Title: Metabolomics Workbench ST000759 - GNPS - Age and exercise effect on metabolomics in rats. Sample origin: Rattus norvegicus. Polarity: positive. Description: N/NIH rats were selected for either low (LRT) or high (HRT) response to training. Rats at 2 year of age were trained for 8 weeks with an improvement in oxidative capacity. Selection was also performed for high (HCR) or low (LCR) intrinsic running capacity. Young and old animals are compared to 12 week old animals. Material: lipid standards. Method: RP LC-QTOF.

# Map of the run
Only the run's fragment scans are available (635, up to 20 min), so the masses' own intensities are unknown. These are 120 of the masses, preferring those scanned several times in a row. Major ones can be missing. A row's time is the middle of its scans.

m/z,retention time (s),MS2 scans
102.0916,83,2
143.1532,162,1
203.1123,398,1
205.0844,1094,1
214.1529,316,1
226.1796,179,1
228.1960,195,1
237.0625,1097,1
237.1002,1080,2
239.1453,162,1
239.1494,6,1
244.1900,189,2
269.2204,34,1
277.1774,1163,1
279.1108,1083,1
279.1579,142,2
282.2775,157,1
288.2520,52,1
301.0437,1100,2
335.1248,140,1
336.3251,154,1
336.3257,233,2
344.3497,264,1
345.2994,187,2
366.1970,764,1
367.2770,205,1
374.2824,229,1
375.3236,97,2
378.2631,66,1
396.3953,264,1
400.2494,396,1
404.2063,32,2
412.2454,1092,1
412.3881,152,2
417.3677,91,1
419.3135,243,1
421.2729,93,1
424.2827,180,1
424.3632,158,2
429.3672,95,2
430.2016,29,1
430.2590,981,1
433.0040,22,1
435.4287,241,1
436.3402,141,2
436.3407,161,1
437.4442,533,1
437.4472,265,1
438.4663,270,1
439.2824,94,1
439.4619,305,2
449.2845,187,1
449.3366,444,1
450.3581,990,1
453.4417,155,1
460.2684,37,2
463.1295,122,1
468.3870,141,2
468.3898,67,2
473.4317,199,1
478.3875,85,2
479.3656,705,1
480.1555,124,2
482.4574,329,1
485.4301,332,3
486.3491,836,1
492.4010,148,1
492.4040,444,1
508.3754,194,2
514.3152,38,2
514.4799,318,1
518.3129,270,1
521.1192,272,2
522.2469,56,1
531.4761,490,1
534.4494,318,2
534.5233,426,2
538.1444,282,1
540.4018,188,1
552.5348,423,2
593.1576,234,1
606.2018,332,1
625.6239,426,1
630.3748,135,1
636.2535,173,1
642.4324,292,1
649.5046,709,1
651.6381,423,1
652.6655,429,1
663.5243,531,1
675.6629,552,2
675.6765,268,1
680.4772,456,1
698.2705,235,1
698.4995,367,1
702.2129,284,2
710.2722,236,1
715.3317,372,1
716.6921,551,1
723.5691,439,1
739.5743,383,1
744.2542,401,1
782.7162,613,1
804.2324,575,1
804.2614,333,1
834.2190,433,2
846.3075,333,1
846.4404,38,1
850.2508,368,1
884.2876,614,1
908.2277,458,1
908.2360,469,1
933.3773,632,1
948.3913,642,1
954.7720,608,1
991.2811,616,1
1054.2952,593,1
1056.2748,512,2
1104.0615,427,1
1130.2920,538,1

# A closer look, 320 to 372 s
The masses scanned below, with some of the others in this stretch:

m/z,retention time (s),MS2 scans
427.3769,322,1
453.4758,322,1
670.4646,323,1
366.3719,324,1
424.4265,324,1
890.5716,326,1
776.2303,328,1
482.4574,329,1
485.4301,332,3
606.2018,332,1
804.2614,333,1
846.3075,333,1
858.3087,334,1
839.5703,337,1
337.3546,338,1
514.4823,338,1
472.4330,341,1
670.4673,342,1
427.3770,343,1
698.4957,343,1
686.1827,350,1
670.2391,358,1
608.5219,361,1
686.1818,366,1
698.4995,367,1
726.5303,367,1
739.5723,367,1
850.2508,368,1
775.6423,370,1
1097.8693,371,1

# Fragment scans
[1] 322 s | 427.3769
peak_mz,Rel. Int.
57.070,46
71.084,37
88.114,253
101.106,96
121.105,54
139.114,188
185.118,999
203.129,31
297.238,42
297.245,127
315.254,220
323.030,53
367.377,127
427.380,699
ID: Ion C26H51O4+, likely [M+H]+ of C26H50O4; structure open. Estimated probability 0.92. Class: Fatty Acyls. This scan alone may not settle the call.
Fragment ions: 427.380 C26H51O4+ precursor | 315.254 C18H35O4+ | 297.245 C18H33O3+ | 185.118 C10H17O3+ | 139.114 C9H15O+ | 57.070 C4H9+

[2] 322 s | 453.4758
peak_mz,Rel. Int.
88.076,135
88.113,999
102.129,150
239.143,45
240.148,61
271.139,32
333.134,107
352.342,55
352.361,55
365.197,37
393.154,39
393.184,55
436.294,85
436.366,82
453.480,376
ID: Tentative composition C29H61N2O+. This scan alone may not settle the call. Estimated probability 0.68.
Fragment ions: 453.480 C29H61N2O+ precursor | 352.361 C23H46NO+ | 102.129 C6H16N+ | 88.113 C5H14N+ | 88.076 C4H10NO+

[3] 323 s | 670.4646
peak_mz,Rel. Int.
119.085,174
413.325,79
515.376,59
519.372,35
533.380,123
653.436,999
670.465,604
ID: Ion C40H64NO7+, likely [M+NH4]+ of C40H60O7; structure open. Estimated probability 0.79.
Fragment ions: 670.465 C40H64NO7+ precursor | 653.436 C40H61O7+ | 533.380 C32H53O6+ | 515.376 C32H51O5+ | 413.325 C24H45O5+ | 119.085 C9H11+

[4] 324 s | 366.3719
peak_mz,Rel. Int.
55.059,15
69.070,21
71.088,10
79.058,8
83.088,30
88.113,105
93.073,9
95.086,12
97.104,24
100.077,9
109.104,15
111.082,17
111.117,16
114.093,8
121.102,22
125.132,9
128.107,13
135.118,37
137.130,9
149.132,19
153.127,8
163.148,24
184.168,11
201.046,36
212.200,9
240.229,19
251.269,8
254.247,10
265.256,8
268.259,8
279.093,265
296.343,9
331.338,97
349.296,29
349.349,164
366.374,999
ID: Losses from the precursor: NH3 to 349.349, H2O + NH3 to 331.338. Small ions: 135.118 C10H15+, 121.102 C9H13+, 111.117 C8H15+, 88.113 C5H14N+, 69.070 C5H9+.

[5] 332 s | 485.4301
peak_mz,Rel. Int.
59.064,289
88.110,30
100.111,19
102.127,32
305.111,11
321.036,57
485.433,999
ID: Tentative composition C28H57N2O4+. Another ion of the same compound would help confirm this.

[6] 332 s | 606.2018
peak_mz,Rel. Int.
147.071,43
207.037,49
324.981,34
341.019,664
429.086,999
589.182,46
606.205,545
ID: Reads as siloxane background ion. Estimated probability 0.95.

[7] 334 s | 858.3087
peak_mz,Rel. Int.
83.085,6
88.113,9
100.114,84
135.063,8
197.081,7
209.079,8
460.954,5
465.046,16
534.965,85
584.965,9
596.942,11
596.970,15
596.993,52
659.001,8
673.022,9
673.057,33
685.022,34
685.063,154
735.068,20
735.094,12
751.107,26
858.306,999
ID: Small ions: 100.114 C6H14N+, 88.113 C5H14N+.

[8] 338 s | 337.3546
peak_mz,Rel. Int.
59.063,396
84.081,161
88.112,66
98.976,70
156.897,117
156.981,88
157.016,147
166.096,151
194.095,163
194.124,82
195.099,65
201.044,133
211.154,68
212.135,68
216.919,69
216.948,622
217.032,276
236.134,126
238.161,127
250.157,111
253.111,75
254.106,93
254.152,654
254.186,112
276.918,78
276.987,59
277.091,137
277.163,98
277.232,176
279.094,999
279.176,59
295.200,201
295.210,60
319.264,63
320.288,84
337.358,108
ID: Small ions: 88.112 C5H14N+, 84.081 C5H10N+.

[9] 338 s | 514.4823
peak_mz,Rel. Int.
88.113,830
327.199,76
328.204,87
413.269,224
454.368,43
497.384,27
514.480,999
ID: Small ions: 88.113 C5H14N+. Formula candidates: C31H64NO4+, score 0.27.

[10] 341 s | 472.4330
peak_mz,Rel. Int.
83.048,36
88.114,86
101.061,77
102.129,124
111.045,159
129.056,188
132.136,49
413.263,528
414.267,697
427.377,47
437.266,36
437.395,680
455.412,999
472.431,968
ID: Tentative composition C28H58NO4+. This scan alone may not settle the call. Estimated probability 0.75.
Candidates for C28H54O4 [M+NH4]+, with the chance of each: 6-docosoxy-6-oxohexanoic acid, CCCCCCCCCCCCCCCCCCCCCCOC(=O)CCCCC(=O)O, p=0.13 | not listed, p=0.87
Fragment ions: 455.412 C28H55O4+ | 437.395 C28H53O3+ | 427.377 C26H51O4+ | 129.056 C6H9O3+ | 111.045 C6H7O2+ | 101.061 C5H9O2+

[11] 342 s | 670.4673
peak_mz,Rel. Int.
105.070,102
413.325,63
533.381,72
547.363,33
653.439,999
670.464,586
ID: [M+NH4]+ of C40H60O7; a weak lead is CCCCCCCCCCCCCCCCCC(=O)OCC(O)C1OC(c2ccc(C)cc2)OC2COC(c3ccc(C)cc3)OC21 or something close to it. Estimated probability 0.59.
Fragment ions: 670.464 C40H64NO7+ precursor | 653.439 C40H61O7+ | 533.381 C32H53O6+ | 413.325 C24H45O5+ | 105.070 C8H9+

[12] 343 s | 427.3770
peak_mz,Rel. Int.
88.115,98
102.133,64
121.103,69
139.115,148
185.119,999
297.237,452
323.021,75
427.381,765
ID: Ion C26H51O4+, likely [M+H]+ of C26H50O4; structure open. Estimated probability 0.92. Class: Fatty Acyls. This scan alone may not settle the call.
Candidates for C26H50O4 [M+H]+, with the chance of each: bis (2ethylhexyl) sebacate, CCCCC(CC)COC(=O)CCCCCCCCC(=O)OCC(CC)CCCC, p=0.06 | Dioctyl sebacate, CCCCCCCCOC(=O)CCCCCCCCC(=O)OCCCCCCCC, p=0.05 | not listed, p=0.89
Fragment ions: 427.381 C26H51O4+ precursor | 185.119 C10H17O3+ | 121.103 C9H13+

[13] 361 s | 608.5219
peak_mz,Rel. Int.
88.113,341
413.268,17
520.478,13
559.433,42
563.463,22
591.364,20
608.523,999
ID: Tentative composition C37H70NO5+. Estimated probability 0.51.
Fragment ions: 608.523 C37H70NO5+ precursor | 563.463 C35H63O5+ | 88.113 C5H14N+

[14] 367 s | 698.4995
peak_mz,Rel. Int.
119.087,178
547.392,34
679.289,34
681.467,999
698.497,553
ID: Tentative composition C42H68NO7+. Estimated probability 0.58.
Candidates for C42H64O7 [M+NH4]+, with the chance of each: CCCCCCCCCCCCCCCCCC(=O)OCC(O)C1OC(c2ccc(C)c(C)c2)OC2COC(c3ccc(C)c(C)c3)OC21, p=0.14 | not listed, p=0.86
Fragment ions: 698.497 C42H68NO7+ precursor | 681.467 C42H65O7+ | 119.087 C9H11+

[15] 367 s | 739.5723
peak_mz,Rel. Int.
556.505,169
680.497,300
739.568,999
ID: Ion C40H81N2NaO6P+, likely [M+Na]+ of C40H81N2O6P; structure open. Estimated probability 0.89. Class: Sphingolipids.
Fragment ions: 739.568 C40H81N2NaO6P+ precursor | 680.497 C37H72NNaO6P+

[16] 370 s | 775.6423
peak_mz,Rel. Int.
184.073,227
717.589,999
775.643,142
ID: Tentative composition C42H88N4O6P+. Another ion of the same compound would help confirm this. Estimated probability 0.57.
Fragment ions: 775.643 C42H88N4O6P+ precursor | 717.589 C40H82N2O6P+

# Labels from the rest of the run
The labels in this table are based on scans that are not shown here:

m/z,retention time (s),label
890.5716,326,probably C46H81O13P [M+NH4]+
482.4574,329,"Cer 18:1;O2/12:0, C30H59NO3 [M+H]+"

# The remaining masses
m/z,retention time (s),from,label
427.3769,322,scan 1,probably C26H50O4 [M+H]+
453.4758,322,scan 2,tentatively C29H61N2O+
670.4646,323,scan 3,probably C40H60O7 [M+NH4]+
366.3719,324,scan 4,not assigned
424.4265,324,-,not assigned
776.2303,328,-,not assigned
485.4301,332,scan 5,tentatively C28H57N2O4+
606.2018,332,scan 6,probably a siloxane background ion
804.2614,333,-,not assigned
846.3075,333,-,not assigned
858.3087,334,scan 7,not assigned
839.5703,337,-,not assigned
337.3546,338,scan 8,not assigned
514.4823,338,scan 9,not assigned
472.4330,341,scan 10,tentatively C28H58NO4+
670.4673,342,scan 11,"tentatively CCCCCCCCCCCCCCCCCC(=O)OCC(O)C1OC(c2ccc(C)cc2)OC2COC(c3ccc(C)cc3)OC21 or an isomer, C40H60O7 [M+NH4]+, usually a lab contaminant"
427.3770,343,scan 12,probably C26H50O4 [M+H]+
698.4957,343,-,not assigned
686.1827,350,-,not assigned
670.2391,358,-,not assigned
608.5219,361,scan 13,tentatively C37H70NO5+
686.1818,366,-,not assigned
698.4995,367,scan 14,tentatively C42H68NO7+
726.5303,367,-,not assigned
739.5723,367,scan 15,probably C40H81N2O6P [M+Na]+
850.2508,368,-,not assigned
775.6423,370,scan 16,tentatively C42H88N4O6P+
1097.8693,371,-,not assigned